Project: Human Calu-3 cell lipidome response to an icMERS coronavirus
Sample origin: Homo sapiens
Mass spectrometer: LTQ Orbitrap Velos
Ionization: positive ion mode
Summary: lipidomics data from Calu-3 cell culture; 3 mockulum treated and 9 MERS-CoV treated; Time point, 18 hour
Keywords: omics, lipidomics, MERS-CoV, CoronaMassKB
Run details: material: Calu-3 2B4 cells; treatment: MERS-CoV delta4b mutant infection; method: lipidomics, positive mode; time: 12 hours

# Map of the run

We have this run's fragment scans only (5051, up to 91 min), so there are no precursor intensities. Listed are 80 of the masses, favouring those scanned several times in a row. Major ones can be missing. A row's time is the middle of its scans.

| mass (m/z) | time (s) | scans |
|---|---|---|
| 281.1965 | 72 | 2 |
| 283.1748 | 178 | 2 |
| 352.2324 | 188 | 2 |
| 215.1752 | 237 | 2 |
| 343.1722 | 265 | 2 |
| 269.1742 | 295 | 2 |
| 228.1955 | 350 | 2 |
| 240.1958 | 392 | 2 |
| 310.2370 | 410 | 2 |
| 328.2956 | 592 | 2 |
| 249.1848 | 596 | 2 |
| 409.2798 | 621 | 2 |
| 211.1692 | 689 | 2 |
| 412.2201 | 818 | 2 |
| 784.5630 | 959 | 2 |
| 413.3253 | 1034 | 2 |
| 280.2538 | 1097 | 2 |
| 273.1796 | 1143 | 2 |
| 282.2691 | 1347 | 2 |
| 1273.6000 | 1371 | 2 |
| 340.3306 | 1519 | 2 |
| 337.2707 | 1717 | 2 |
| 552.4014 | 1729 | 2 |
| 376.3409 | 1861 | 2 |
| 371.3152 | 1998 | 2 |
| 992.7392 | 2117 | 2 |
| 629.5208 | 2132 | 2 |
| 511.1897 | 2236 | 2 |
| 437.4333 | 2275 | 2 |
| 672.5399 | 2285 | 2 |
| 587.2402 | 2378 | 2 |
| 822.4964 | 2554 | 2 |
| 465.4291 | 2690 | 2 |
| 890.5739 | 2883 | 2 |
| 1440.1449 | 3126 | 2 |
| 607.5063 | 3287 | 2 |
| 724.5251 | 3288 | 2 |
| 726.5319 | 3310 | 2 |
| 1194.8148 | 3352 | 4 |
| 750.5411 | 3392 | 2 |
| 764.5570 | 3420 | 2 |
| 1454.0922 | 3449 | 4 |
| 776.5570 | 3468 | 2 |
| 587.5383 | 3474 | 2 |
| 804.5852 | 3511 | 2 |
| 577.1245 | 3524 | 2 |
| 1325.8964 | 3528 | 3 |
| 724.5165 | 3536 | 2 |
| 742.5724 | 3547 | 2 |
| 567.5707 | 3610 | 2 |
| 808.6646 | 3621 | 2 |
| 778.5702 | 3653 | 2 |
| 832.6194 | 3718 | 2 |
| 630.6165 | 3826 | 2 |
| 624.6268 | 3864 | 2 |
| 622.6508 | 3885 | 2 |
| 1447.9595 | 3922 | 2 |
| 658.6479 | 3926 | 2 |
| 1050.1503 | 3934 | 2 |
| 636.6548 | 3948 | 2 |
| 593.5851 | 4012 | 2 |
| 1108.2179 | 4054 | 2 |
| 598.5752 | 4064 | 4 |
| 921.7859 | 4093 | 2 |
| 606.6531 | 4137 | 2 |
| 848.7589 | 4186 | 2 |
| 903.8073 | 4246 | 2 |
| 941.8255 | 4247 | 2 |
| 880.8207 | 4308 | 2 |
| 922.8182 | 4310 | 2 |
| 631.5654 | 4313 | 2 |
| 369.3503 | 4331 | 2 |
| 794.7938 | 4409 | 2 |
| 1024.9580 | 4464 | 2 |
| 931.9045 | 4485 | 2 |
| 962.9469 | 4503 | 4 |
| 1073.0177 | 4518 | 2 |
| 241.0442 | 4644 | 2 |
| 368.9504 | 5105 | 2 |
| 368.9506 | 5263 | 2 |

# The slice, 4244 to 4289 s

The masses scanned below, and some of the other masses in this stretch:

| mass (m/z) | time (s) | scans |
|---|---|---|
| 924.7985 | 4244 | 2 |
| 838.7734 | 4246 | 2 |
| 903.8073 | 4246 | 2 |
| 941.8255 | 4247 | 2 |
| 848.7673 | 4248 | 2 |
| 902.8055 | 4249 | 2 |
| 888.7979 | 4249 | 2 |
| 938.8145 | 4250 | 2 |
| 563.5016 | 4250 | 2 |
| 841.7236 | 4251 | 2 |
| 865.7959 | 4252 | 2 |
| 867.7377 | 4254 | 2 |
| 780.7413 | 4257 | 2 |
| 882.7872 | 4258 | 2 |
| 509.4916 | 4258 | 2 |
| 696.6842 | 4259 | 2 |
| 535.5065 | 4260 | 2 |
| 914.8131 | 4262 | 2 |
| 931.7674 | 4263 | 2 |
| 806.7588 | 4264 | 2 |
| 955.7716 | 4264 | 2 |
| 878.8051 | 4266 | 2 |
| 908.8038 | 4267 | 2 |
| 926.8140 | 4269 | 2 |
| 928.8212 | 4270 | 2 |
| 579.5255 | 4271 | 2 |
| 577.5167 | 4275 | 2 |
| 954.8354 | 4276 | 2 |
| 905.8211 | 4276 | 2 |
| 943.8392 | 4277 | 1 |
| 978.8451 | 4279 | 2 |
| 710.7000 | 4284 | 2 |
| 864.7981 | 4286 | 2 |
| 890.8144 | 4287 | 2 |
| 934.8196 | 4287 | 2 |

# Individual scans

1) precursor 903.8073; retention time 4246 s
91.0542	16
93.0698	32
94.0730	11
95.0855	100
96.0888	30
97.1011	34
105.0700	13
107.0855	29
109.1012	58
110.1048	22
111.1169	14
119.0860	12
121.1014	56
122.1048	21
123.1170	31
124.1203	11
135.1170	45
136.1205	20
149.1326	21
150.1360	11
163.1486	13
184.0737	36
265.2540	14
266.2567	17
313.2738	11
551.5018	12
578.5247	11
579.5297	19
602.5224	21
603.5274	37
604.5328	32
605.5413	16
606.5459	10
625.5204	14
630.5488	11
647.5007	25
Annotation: Low-mass fragments fit 163.1486 C12H19+, 149.1326 C11H17+, 135.1170 C10H15+, 123.1170 C9H15+, 121.1014 C9H13+, 119.0860 C9H11+, 111.1169 C8H15+, 109.1012 C8H13+, 107.0855 C8H11+, 105.0700 C8H9+, 97.1011 C7H13+, 95.0855 C7H11+, 93.0698 C7H9+, 91.0542 C7H7+.

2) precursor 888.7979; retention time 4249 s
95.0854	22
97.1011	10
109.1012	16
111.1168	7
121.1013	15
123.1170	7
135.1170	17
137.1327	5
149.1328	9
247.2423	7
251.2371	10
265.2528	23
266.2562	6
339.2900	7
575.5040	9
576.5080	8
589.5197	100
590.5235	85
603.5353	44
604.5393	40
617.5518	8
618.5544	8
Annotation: triacylglycerol; TG 53:3; C56H102O6; [M+NH4]+.
Assigned peaks: 617.5518: C40H73O4+; 603.5353: C39H71O4+; 589.5197: C38H69O4+; 575.5040: C37H67O4+; 339.2900: C21H39O3+; 265.2528: C18H33O+; 251.2371: C17H31O+; 247.2423: C18H31+; 149.1328: C11H17+; 137.1327: C10H17+; 135.1170: C10H15+; 123.1170: C9H15+; 121.1013: C9H13+; 111.1168: C8H15+; 109.1012: C8H13+; 97.1011: C7H13+; 95.0854: C7H11+

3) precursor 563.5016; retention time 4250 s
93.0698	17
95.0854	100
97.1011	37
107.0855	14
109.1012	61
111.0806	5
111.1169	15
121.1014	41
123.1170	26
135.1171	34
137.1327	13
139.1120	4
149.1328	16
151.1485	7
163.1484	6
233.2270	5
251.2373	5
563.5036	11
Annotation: Ion formula C36H67O4+; adduct and structure open. Class: Glycerolipids.
Assigned peaks: 563.5036: C36H67O4+ (precursor); 251.2373: C17H31O+; 233.2270: C17H29+; 163.1484: C12H19+; 151.1485: C11H19+; 149.1328: C11H17+; 139.1120: C9H15O+; 137.1327: C10H17+; 135.1171: C10H15+; 123.1170: C9H15+; 121.1014: C9H13+; 111.1169: C8H15+; 111.0806: C7H11O+; 109.1012: C8H13+; 107.0855: C8H11+; 97.1011: C7H13+; 95.0854: C7H11+; 93.0698: C7H9+

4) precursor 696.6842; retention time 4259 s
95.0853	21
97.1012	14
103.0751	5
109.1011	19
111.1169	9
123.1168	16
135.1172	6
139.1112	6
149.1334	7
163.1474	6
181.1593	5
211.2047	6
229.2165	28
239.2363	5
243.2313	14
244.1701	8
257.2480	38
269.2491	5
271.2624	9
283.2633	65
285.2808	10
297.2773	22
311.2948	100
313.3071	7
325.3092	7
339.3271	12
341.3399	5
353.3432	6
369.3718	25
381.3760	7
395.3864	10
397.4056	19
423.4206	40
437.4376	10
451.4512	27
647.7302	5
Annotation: Likely formula C44H86O4 ([M+NH4]+, ion C44H90NO4+).
Assigned peaks: 451.4512: C30H59O2+; 437.4376: C29H57O2+; 423.4206: C28H55O2+; 397.4056: C26H53O2+; 353.3432: C23H45O2+; 339.3271: C22H43O2+; 311.2948: C20H39O2+; 283.2633: C18H35O2+; 257.2480: C16H33O2+; 243.2313: C15H31O2+; 229.2165: C14H29O2+; 181.1593: C12H21O+; 149.1334: C11H17+; 139.1112: C9H15O+; 135.1172: C10H15+; 123.1168: C9H15+; 111.1169: C8H15+; 109.1011: C8H13+; 103.0751: C5H11O2+; 97.1012: C7H13+; 95.0853: C7H11+

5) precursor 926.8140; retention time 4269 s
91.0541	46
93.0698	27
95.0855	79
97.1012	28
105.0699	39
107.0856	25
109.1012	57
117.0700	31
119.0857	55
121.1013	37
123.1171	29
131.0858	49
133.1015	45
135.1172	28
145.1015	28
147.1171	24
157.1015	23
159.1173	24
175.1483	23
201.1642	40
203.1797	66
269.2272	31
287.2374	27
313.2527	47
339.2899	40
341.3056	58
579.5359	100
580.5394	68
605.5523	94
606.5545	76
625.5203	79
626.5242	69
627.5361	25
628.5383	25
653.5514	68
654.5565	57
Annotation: Level 3: TG 56:5 | C59H104O6 | [M+NH4]+.
Assigned peaks: 653.5514: C43H73O4+; 627.5361: C41H71O4+; 625.5203: C41H69O4+; 605.5523: C39H73O4+; 579.5359: C37H71O4+; 341.3056: C21H41O3+; 339.2899: C21H39O3+; 313.2527: C22H33O+; 287.2374: C20H31O+; 269.2272: C20H29+; 203.1797: C15H23+; 201.1642: C15H21+; 175.1483: C13H19+; 159.1173: C12H15+; 157.1015: C12H13+; 147.1171: C11H15+; 145.1015: C11H13+; 135.1172: C10H15+; 133.1015: C10H13+; 131.0858: C10H11+; 123.1171: C9H15+; 121.1013: C9H13+; 119.0857: C9H11+; 117.0700: C9H9+; 109.1012: C8H13+; 107.0856: C8H11+; 105.0699: C8H9+; 97.1012: C7H13+; 95.0855: C7H11+; 93.0698: C7H9+; 91.0541: C7H7+

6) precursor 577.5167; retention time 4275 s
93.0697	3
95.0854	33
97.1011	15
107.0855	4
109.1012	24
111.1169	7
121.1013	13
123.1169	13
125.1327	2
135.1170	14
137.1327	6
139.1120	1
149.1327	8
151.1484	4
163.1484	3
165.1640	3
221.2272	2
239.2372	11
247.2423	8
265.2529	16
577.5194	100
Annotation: Ion formula C37H69O4+; adduct and structure open. Class: Glycerolipids.
Assigned peaks: 577.5194: C37H69O4+ (precursor); 265.2529: C18H33O+; 247.2423: C18H31+; 239.2372: C16H31O+; 221.2272: C16H29+; 165.1640: C12H21+; 163.1484: C12H19+; 151.1484: C11H19+; 149.1327: C11H17+; 139.1120: C9H15O+; 137.1327: C10H17+; 135.1170: C10H15+; 125.1327: C9H17+; 123.1169: C9H15+; 121.1013: C9H13+; 111.1169: C8H15+; 109.1012: C8H13+; 107.0855: C8H11+; 97.1011: C7H13+; 95.0854: C7H11+; 93.0697: C7H9+

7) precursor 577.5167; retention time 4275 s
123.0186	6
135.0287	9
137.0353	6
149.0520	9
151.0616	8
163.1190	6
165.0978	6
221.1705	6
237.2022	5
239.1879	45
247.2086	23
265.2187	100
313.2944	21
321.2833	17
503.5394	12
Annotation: Ion formula probably C37H69O4+. This scan alone may not settle the call.

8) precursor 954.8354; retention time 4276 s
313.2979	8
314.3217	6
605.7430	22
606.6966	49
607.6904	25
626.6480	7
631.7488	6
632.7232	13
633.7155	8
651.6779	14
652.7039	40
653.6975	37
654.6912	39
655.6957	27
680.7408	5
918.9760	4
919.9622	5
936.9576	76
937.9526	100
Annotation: Ion formula probably C61H110NO6+. What was isolated is the M+2 isotope of that ion.

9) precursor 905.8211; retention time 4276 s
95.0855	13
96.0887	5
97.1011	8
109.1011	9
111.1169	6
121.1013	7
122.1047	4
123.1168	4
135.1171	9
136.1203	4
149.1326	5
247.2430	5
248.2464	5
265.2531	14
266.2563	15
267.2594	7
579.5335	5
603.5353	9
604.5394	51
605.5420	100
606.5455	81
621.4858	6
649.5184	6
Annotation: Low-mass fragments fit 149.1326 C11H17+, 135.1171 C10H15+, 121.1013 C9H13+, 111.1169 C8H15+, 109.1011 C8H13+, 97.1011 C7H13+, 95.0855 C7H11+.

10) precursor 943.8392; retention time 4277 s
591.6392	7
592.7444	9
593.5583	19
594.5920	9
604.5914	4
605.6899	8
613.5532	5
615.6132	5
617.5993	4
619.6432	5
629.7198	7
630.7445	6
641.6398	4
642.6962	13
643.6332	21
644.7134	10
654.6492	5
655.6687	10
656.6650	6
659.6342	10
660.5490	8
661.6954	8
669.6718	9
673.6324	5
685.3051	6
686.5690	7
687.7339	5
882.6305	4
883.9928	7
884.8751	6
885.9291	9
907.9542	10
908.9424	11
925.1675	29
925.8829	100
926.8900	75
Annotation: Ion formula C59H111N2O6+; adduct and structure open. Another ion of the same compound would help confirm this. Some main peaks are unassigned, so the spectrum may be mixed.

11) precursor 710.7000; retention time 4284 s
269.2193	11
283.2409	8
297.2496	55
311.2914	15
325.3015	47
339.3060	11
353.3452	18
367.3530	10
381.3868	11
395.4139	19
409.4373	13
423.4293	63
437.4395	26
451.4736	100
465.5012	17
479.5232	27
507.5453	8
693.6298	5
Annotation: Ion formula probably C45H92NO4+.

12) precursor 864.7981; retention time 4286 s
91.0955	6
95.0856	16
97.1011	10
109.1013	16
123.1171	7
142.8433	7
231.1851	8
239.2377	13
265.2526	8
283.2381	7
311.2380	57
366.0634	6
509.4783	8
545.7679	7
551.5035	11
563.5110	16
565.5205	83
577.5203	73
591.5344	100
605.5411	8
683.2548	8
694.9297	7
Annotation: triacylglycerol; TG 51:1; C54H102O6; [M+NH4]+. Sum composition; the individual chains are not resolved.
Assigned peaks: 591.5344: C38H71O4+; 577.5203: C37H69O4+; 565.5205: C36H69O4+; 551.5035: C35H67O4+; 311.2380: C22H31O+; 265.2526: C18H33O+; 239.2377: C16H31O+; 123.1171: C9H15+; 109.1013: C8H13+; 97.1011: C7H13+; 95.0856: C7H11+

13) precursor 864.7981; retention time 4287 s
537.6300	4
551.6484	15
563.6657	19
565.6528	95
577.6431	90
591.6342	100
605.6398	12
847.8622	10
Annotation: Ion formula probably C54H106NO6+. This scan alone may not settle the call.

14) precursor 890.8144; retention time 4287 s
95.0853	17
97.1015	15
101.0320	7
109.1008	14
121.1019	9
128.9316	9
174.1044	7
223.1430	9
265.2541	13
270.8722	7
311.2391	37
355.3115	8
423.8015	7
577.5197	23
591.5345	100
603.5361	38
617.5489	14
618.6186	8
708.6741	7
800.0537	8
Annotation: Lipid: TG 53:2 (C56H104O6, [M+NH4]+).
Assigned peaks: 618.6186: C41H80NO2+; 603.5361: C39H71O4+; 591.5345: C38H71O4+; 577.5197: C37H69O4+; 265.2541: C18H33O+; 121.1019: C9H13+; 109.1008: C8H13+; 97.1015: C7H13+; 95.0853: C7H11+

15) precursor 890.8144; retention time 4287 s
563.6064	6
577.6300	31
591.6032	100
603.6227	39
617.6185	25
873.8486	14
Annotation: Ion formula probably C56H108NO6+. This scan alone may not settle the call.

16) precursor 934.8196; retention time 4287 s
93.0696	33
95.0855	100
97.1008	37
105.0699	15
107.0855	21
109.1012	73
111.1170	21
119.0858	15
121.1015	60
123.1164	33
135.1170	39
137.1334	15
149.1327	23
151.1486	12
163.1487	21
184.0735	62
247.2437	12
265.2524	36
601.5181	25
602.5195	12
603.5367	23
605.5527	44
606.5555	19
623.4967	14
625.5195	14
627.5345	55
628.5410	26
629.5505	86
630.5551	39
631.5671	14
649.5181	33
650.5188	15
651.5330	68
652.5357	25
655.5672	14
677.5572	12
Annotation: Low-mass fragments fit 163.1487 C12H19+, 151.1486 C11H19+, 149.1327 C11H17+, 137.1334 C10H17+, 135.1170 C10H15+, 121.1015 C9H13+, 119.0858 C9H11+, 111.1170 C8H15+, 109.1012 C8H13+, 107.0855 C8H11+, 105.0699 C8H9+, 97.1008 C7H13+, 95.0855 C7H11+, 93.0696 C7H9+.

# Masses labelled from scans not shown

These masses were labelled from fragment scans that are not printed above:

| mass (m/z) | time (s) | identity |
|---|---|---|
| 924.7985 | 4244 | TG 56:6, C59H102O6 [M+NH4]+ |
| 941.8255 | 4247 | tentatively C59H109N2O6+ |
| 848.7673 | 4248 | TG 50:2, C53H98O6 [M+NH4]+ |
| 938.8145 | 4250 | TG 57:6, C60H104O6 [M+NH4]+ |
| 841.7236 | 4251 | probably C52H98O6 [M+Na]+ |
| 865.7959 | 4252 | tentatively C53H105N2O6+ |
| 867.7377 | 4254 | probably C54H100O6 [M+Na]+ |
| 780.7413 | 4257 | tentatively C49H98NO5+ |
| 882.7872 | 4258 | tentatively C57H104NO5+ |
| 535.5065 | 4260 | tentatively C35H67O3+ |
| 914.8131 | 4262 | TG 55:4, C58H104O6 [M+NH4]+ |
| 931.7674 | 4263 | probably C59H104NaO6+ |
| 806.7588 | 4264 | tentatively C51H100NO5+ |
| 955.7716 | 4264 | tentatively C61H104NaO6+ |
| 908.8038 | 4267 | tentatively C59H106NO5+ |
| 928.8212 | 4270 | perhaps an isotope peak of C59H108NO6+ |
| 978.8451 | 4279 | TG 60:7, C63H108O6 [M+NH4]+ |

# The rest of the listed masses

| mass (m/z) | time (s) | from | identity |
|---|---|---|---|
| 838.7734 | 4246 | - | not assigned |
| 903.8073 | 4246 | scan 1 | not assigned |
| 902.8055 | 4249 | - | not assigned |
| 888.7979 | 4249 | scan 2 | TG 53:3, C56H102O6 [M+NH4]+ |
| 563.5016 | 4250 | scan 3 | C36H67O4+ |
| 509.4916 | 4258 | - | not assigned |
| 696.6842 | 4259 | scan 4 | probably C44H86O4 [M+NH4]+ |
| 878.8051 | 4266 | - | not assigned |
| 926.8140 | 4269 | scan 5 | TG 56:5, C59H104O6 [M+NH4]+ |
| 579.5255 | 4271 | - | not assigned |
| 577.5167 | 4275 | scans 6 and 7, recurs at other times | C37H69O4+ (perhaps background, or a peak's tail) |
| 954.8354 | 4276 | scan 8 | perhaps an isotope peak of C61H110NO6+ |
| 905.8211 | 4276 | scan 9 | not assigned |
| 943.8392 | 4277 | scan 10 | probably C59H111N2O6+ (the spectrum may be mixed) |
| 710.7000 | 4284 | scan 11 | tentatively C45H92NO4+ |
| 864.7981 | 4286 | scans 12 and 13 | TG 51:1, C54H102O6 [M+NH4]+ |
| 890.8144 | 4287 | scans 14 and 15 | TG 53:2, C56H104O6 [M+NH4]+ |
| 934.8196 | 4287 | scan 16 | not assigned |